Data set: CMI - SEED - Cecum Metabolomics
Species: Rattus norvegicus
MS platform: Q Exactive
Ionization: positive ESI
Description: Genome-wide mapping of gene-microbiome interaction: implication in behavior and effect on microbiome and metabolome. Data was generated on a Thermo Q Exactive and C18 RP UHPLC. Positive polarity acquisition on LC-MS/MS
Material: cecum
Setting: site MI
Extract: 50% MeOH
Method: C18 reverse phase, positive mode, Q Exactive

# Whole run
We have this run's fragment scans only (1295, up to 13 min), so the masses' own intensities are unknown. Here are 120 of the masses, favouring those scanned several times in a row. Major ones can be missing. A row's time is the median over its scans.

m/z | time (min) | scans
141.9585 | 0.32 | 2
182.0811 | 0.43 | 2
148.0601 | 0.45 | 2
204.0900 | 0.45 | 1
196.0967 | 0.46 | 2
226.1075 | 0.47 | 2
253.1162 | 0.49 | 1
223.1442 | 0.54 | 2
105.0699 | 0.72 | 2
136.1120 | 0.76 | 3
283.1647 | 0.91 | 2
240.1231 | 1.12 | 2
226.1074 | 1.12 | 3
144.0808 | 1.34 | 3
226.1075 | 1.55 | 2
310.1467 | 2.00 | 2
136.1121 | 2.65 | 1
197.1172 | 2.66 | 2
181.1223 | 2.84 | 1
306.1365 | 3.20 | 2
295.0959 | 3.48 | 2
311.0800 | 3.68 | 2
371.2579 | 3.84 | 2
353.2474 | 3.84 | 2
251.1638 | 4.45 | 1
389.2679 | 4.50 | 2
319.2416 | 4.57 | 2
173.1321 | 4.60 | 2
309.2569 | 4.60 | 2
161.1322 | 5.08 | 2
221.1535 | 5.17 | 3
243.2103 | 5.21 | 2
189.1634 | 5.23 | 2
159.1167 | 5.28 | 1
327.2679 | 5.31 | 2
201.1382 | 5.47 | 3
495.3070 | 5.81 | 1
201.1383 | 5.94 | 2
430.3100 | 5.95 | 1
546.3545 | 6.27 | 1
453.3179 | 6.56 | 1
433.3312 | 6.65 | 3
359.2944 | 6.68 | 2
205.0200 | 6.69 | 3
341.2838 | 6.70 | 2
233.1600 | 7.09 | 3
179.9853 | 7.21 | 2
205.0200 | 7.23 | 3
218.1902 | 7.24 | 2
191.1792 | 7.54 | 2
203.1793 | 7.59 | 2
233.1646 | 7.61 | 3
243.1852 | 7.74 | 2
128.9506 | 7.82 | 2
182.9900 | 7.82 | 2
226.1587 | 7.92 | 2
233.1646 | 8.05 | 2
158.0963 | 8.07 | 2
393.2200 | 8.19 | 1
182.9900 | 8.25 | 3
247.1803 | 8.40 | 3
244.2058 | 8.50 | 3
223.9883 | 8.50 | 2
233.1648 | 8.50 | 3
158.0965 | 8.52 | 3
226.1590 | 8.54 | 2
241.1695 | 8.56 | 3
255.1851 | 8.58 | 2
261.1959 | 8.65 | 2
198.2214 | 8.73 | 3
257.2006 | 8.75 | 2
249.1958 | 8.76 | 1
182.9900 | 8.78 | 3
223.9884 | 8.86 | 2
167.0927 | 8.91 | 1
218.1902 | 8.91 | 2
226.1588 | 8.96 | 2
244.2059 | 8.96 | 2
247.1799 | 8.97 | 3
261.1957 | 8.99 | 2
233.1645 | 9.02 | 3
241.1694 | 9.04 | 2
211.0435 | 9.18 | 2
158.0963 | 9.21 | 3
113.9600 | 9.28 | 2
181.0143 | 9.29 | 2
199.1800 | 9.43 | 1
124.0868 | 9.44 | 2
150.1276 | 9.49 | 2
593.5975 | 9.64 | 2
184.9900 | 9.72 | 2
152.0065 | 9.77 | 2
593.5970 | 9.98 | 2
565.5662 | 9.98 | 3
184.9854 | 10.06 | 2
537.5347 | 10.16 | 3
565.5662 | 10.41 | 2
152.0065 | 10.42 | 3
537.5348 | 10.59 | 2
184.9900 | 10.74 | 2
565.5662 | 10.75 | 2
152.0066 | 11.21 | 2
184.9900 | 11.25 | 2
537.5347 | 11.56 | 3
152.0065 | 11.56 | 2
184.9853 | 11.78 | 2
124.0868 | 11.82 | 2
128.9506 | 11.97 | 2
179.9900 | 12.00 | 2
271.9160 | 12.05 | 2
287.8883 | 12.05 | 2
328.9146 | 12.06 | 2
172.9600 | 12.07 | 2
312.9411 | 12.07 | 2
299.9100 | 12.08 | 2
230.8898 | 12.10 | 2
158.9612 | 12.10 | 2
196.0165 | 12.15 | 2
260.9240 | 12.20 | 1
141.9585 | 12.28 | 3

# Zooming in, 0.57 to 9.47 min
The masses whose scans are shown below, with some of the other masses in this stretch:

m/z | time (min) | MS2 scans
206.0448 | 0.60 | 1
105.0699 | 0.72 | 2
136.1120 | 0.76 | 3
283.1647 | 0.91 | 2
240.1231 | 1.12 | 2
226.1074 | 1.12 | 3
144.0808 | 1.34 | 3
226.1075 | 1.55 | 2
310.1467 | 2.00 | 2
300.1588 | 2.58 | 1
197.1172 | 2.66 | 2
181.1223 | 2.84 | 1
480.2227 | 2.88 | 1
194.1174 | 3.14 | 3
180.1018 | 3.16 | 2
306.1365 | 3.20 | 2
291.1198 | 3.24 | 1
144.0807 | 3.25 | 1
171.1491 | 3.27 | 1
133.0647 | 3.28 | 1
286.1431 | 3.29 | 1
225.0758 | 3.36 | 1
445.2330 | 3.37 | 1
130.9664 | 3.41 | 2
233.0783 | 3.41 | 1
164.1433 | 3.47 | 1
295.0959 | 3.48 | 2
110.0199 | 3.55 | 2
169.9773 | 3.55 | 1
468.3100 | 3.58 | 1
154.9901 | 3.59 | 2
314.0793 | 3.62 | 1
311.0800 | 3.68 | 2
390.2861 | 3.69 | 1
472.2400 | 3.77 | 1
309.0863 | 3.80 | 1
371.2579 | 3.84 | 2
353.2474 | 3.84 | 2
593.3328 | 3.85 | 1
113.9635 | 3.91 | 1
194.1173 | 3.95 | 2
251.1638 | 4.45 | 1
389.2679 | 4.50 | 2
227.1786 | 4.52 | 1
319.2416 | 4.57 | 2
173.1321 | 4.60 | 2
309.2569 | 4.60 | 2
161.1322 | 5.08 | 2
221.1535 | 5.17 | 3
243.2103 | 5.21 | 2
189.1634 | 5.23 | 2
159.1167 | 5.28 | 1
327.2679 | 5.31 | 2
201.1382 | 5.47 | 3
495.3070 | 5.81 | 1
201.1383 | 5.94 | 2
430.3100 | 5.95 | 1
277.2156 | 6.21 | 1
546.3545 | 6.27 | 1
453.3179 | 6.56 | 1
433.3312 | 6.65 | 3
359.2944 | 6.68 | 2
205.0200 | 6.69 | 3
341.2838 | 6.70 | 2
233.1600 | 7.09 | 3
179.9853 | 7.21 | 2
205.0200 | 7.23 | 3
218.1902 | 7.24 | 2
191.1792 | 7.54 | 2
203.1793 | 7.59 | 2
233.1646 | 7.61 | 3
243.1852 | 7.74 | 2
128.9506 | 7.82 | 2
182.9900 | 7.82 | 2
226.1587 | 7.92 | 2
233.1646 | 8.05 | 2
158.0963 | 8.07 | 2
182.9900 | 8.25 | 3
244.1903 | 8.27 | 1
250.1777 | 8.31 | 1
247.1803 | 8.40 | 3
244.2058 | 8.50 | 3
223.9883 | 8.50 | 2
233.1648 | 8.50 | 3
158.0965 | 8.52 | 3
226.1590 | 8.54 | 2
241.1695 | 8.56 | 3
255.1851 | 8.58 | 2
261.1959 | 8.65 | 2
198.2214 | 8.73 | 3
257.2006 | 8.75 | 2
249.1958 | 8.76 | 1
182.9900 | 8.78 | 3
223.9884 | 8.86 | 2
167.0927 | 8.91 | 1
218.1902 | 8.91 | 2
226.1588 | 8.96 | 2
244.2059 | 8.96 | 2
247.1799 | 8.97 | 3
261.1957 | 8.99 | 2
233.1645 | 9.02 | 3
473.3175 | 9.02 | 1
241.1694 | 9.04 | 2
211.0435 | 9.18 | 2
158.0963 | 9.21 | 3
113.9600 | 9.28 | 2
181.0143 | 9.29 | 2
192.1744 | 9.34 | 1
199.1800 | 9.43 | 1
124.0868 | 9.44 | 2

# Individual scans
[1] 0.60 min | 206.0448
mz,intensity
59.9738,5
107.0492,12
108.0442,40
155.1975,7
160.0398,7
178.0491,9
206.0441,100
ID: Tentative composition C10H8NO4+.
Structure candidates for C10H7NO4 [M+H]+, most likely first: 42% xanthurenic acid, O=C(O)c1cc(O)c2cccc(O)c2n1; 58% something else

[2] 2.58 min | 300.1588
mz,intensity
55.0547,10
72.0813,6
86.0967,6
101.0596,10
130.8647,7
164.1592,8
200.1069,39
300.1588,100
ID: Composition C18H22NO3+; not identified further.

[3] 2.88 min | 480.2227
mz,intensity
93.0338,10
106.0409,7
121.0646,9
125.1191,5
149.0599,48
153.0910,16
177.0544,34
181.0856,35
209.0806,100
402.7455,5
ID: Likely formula C24H30O9 ([M+NH4]+, ion C24H34NO9+).

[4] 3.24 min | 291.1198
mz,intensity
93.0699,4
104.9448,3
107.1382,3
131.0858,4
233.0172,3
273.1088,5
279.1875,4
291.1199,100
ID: Tentative composition C14H20NaO5+.
Structure candidates for C14H20O5 [M+Na]+, most likely first: 11% Papyracon B, CC(O)C=C1CC(O)C23CC2C(C)(C)OC3(O)C1=O; 89% something else

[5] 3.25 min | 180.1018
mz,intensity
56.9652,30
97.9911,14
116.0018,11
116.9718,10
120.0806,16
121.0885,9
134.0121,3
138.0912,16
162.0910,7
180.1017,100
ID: Composition C10H14NO2+; not identified further.

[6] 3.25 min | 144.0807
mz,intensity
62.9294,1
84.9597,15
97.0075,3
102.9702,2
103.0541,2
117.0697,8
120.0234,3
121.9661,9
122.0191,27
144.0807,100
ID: Composition C10H10N+; not identified further. May be an in-source fragment.

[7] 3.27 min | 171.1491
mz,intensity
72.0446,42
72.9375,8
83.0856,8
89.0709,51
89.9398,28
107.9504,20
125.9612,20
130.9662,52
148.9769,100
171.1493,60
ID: Tentative composition C9H19N2O+. Much of the strong signal is not assigned to this ion.

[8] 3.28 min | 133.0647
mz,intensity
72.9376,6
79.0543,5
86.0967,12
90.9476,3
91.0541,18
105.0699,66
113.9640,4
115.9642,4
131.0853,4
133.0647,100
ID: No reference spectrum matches. No confident formula. Mass differences fit CO to 105.0699, C2H2O to 91.0541. Fragments with one fitting formula: 105.0699 C8H9+, 91.0541 C7H7+, 86.0967 C5H12N+, 79.0543 C6H7+. Often a marker: 91.0541 (benzyl or tropylium), 86.0967 (leucine or isoleucine immonium); isomers are possible.

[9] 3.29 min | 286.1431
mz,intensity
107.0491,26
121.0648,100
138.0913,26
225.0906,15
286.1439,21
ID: [M+H]+ of C17H19NO3, probably 3-(4-hydroxyphenyl)-N-[2-(4-hydroxyphenyl)ethyl]propanamide, O=C(CCc1ccc(O)cc1)NCCc1ccc(O)cc1.
Structure candidates for C17H19NO3 [M+H]+, most likely first: 72% 3-(4-hydroxyphenyl)-N-[2-(4-hydroxyphenyl)ethyl]propanamide, O=C(CCc1ccc(O)cc1)NCCc1ccc(O)cc1; 28% something else

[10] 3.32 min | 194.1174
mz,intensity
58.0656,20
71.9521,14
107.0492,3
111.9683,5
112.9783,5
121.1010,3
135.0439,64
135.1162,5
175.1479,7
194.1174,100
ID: Likely formula C11H16NO2 ([M]+, ion C11H16NO2+).
Structure candidates for C11H16NO2 [M]+, most likely first: 48% (4-carboxyphenyl)methyl-trimethylazanium, C[N+](C)(C)Cc1ccc(C(=O)O)cc1; 3% (3-carboxyphenyl)methyl-trimethylazanium, C[N+](C)(C)Cc1cccc(C(=O)O)c1; 49% something else

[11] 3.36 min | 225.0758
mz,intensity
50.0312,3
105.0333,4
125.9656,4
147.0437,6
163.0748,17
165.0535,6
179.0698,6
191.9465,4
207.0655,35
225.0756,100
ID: Likely formula C11H12O5 ([M+H]+, ion C11H13O5+).

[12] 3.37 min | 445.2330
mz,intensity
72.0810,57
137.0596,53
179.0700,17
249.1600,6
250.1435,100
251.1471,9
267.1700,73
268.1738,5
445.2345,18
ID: [M+H]+ of C24H32N2O6; best candidate, uncertain: JBIR-94, COc1cc(CCC(=O)NCCCCNC(=O)CCc2ccc(O)c(OC)c2)ccc1O.
Structure candidates for C24H32N2O6 [M+H]+, most likely first: 70% JBIR-94, COc1cc(CCC(=O)NCCCCNC(=O)CCc2ccc(O)c(OC)c2)ccc1O; 30% something else

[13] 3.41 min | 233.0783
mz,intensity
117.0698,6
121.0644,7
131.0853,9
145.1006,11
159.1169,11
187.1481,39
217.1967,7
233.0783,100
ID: Composition C11H14NaO4+; not identified further. This scan alone may not settle the call.

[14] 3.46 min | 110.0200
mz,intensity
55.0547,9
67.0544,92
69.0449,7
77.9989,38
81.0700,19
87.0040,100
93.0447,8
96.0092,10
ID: Reads as inorganic or metal-containing ion. This scan alone may not settle the call.

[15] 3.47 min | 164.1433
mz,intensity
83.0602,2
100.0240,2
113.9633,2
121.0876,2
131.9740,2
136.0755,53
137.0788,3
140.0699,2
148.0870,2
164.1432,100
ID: Composition C11H18N+; not identified further.

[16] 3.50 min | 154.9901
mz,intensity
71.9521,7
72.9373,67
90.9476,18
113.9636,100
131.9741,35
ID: Reads as inorganic or metal-containing ion.

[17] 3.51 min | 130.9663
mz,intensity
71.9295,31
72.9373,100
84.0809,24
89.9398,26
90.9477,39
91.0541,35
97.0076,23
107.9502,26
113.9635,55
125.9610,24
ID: Reads as inorganic or metal-containing ion.

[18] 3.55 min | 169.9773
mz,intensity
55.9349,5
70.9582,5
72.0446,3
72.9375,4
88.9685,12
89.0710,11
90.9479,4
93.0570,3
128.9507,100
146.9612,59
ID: Reads as inorganic or metal-containing ion.

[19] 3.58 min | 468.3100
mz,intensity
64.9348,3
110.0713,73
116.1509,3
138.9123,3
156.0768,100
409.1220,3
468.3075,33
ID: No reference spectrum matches. No confident formula. Fragments with one fitting formula: 156.0768 C6H10N3O2+, 110.0713 C5H8N3+. Often a marker: 110.0713 (histidine immonium); isomers are possible.

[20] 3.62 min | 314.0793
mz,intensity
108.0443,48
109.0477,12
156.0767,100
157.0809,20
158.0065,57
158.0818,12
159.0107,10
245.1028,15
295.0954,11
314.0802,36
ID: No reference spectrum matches. No confident formula. Fragments with one fitting formula: 158.0818 C7H12NO3+, 156.0767 C6H10N3O2+, 108.0443 C6H6NO+.

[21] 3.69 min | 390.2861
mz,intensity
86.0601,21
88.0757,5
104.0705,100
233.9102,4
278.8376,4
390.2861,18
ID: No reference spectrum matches. Ranked ion formulas (unconfirmed): C20H40NO6+ 0.14. Fragments with one fitting formula: 104.0705 C4H10NO2+, 88.0757 C4H10NO+, 86.0601 C4H8NO+.

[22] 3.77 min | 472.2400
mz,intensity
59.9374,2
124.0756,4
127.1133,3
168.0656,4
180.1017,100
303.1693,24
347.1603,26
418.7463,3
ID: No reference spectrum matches. No confident formula.

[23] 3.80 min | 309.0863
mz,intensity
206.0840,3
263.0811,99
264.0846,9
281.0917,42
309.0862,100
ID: [M+H]+ of C17H12N2O4, probably Flazin, O=C(O)c1cc2c([nH]c3ccccc32)c(-c2ccc(CO)o2)n1.
Structure candidates for C17H12N2O4 [M+H]+, most likely first: 75% Flazin, O=C(O)c1cc2c([nH]c3ccccc32)c(-c2ccc(CO)o2)n1; 25% something else

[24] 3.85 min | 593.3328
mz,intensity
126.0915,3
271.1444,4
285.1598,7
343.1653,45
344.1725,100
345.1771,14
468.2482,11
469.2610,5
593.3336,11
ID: Likely formula C33H44N4O6 ([M+H]+, ion C33H45N4O6+).
Structure candidates for C33H44N4O6 [M+H]+, most likely first: 16% CCC1=C(C)C(Cc2[nH]c(C=C3N=C(CC4NC(=O)C(C)C4CC)C(C)=C3CCC(=O)O)c(CCC(=O)O)c2C)NC1=O (in silico); 84% something else

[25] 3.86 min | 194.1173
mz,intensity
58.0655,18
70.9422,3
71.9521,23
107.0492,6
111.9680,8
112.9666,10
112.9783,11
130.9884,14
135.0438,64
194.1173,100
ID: Likely formula C11H16NO2 ([M]+, ion C11H16NO2+).
Structure candidates for C11H16NO2 [M]+, most likely first: 48% (4-carboxyphenyl)methyl-trimethylazanium, C[N+](C)(C)Cc1ccc(C(=O)O)cc1; 3% (3-carboxyphenyl)methyl-trimethylazanium, C[N+](C)(C)Cc1cccc(C(=O)O)c1; 49% something else

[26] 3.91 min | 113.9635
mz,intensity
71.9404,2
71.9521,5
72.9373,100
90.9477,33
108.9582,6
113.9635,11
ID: Reads as inorganic or metal-containing ion.

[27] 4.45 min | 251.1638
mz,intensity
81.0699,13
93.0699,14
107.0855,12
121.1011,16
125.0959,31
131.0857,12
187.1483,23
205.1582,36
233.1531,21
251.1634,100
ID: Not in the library, but it fragments like parthenolide (C=C1C(=O)OC2C1CCC(C)=CCCC1(C)OC21) offset by +2.0157 = +H2. 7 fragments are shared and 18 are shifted. Formula C15H22O3, [M+H]+. Treat the relationship as a lead only.

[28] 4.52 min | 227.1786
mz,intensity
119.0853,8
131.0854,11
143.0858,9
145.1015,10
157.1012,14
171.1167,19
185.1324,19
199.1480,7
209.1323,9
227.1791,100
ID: Composition C17H23+; not identified further.

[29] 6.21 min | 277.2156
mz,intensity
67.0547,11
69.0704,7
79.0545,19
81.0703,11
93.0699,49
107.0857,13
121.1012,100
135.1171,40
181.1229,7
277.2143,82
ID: Tentative: FA 18:3;O (C18H30O3, [M+H-H2O]+). Only the carbons, unsaturation and extra oxygens of the chain are known.

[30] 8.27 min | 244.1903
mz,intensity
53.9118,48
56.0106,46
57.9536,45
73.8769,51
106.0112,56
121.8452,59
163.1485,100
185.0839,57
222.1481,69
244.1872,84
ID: Tentative composition C13H26NO3+.

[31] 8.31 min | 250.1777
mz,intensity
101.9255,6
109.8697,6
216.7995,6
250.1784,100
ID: Tentative composition C13H25NNaO2+. This ion alone may not settle the call.

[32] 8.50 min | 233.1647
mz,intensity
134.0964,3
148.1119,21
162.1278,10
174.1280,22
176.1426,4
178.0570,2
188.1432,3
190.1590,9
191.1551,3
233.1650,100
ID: Likely formula C14H20N2O ([M+H]+, ion C14H21N2O+).

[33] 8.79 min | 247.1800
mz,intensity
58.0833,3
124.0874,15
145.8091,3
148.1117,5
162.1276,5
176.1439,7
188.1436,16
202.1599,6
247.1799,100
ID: Composition C15H23N2O+; not identified further.
Structure candidates for C15H22N2O [M+H]+, most likely first: 18% Sophocarpine, O=C1C=CCC2C3CCCN4CCCC(CN12)C34; 8% CC(=O)NCCCCNCC=Cc1ccccc1; 74% something else

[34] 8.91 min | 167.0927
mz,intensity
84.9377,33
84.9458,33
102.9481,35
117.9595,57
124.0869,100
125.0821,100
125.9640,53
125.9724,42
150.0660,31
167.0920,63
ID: Tentative composition C7H11N4O+. This spectrum alone may not be enough to confirm it.

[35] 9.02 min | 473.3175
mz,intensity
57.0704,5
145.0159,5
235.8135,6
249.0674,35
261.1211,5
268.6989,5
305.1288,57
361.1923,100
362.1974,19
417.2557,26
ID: Likely formula C29H45O3P ([M+H]+, ion C29H46O3P+).
Structure candidates for C29H45O3P [M+H]+, most likely first: 25% CC(C)(C)c1ccc(OP(C)(=O)Oc2ccc(C(C)(C)C)cc2C(C)(C)C)c(C(C)(C)C)c1; 14% bis(2,4-ditert-butylphenyl) methyl phosphite, COP(Oc1ccc(C(C)(C)C)cc1C(C)(C)C)Oc1ccc(C(C)(C)C)cc1C(C)(C)C; 11% Cc1cc(C(C)(C)C)c(OP(O)Oc2ccc(C(C)(C)C)cc2C(C)(C)C)c(C(C)(C)C)c1; 50% something else

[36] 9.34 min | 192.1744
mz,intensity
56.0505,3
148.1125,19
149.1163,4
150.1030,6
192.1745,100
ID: Composition C13H22N+; not identified further.

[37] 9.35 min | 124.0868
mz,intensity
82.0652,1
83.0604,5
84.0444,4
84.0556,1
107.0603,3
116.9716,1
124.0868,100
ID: Composition C6H10N3+; not identified further.

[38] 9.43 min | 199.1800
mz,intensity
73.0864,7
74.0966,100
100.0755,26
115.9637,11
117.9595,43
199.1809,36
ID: Likely formula C11H22N2O ([M+H]+, ion C11H23N2O+). Likely class: Organic carbonic acids and derivatives.
Structure candidates for C11H22N2O [M+H]+, most likely first: 19% 3-cyclohexyl-1,1-diethylurea, CCN(CC)C(=O)NC1CCCCC1; 81% something else

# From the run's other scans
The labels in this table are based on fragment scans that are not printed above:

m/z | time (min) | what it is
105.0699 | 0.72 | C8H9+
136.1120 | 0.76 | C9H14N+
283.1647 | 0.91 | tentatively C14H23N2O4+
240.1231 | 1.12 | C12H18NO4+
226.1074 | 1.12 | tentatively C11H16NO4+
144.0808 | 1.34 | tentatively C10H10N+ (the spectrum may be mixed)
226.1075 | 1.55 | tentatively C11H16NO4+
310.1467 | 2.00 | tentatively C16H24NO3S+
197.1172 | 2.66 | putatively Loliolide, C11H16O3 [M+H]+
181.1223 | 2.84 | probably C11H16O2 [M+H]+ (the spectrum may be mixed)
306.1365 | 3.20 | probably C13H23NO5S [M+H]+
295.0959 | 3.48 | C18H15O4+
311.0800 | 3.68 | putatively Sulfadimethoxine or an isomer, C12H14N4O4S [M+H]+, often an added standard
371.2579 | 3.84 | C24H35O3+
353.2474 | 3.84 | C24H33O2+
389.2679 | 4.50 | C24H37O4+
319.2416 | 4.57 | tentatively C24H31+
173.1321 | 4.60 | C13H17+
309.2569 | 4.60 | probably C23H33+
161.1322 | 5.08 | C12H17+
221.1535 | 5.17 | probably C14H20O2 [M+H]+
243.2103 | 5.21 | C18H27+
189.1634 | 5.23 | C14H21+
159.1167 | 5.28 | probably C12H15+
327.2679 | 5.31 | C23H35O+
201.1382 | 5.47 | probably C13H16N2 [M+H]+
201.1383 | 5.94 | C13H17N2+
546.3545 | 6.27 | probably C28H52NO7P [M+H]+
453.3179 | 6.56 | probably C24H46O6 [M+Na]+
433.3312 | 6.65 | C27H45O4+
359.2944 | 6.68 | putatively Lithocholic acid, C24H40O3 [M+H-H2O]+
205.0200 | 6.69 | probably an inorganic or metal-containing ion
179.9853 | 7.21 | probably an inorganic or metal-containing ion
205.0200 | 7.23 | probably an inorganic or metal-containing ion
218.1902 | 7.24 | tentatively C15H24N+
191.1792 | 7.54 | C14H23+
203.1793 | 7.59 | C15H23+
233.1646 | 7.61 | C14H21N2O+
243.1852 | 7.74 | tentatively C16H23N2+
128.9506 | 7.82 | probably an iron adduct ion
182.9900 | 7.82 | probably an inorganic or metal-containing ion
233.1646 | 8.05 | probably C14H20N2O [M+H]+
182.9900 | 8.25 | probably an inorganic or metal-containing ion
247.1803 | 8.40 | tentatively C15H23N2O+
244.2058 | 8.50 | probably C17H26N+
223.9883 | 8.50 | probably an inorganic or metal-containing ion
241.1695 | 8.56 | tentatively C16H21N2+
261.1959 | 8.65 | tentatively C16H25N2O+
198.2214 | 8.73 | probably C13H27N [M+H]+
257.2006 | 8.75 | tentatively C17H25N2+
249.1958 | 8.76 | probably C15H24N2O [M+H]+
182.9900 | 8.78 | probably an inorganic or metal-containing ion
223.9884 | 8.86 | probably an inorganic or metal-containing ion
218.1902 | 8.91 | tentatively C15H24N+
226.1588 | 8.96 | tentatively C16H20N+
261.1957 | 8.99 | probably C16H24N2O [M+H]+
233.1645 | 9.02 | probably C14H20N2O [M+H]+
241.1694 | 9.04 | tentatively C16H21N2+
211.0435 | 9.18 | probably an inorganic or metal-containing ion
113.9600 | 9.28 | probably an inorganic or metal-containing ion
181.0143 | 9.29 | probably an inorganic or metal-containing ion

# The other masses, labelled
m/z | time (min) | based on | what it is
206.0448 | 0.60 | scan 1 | tentatively C10H8NO4+
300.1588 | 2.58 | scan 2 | C18H22NO3+
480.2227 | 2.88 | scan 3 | probably C24H30O9 [M+NH4]+
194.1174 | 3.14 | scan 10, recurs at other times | probably C11H16NO2 [M]+ (perhaps background, or a peak's tail)
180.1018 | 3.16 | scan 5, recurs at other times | probably C10H14NO2+ (perhaps background, or a peak's tail)
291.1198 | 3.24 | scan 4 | tentatively C14H20NaO5+
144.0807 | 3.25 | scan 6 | probably C10H10N+
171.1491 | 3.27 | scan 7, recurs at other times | tentatively C9H19N2O+ (the spectrum may be mixed) (perhaps background, or a peak's tail)
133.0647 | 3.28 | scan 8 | not assigned
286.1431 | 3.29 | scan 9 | likely 3-(4-hydroxyphenyl)-N-[2-(4-hydroxyphenyl)ethyl]propanamide, C17H19NO3 [M+H]+
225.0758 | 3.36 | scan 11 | probably C11H12O5 [M+H]+
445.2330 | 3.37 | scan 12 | tentatively JBIR-94, C24H32N2O6 [M+H]+
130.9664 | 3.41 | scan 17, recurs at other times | probably an inorganic or metal-containing ion (perhaps background, or a peak's tail)
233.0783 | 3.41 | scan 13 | probably C11H14NaO4+
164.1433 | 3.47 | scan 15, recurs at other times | probably C11H18N+ (perhaps background, or a peak's tail)
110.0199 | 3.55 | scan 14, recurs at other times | probably an inorganic or metal-containing ion (perhaps background, or a peak's tail)
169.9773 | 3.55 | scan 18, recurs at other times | probably an inorganic or metal-containing ion (perhaps background, or a peak's tail)
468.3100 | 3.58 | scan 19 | not assigned
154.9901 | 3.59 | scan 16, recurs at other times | probably an inorganic or metal-containing ion (perhaps background, or a peak's tail)
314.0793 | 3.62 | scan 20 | not assigned
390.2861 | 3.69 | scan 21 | not assigned
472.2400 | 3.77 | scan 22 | not assigned
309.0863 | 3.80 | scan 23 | likely Flazin, C17H12N2O4 [M+H]+
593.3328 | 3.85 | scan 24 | probably C33H44N4O6 [M+H]+
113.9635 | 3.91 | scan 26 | probably an inorganic or metal-containing ion
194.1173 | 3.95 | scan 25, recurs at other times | probably C11H16NO2 [M]+ (perhaps background, or a peak's tail)
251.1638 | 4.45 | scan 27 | probably C15H22O3 [M+H]+
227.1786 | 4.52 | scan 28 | C17H23+
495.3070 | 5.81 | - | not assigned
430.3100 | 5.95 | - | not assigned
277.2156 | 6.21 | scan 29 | tentatively FA 18:3;O or an isomer, C18H30O3 [M+H-H2O]+
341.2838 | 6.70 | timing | probably [M+H-2H2O]+ of the molecule that gives 359.2944 (putatively Lithocholic acid)
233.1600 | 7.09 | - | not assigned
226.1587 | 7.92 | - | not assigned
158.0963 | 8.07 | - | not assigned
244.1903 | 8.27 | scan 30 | tentatively C13H26NO3+
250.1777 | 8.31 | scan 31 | tentatively C13H25NNaO2+
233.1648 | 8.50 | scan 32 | probably C14H20N2O [M+H]+
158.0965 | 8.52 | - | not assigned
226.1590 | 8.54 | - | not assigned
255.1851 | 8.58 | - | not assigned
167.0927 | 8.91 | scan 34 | tentatively C7H11N4O+
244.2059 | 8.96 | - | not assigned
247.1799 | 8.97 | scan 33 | C15H23N2O+
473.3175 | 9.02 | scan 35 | probably C29H45O3P [M+H]+
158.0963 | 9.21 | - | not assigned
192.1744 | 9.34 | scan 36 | C13H22N+
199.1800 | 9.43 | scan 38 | probably C11H22N2O [M+H]+
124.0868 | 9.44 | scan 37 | C6H10N3+

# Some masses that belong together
- At 6.68 min, 2 masses probably come from one molecule, putatively Lithocholic acid (C24H40O3): 359.2944 [M+H-H2O]+ and 341.2838 [M+H-2H2O]+.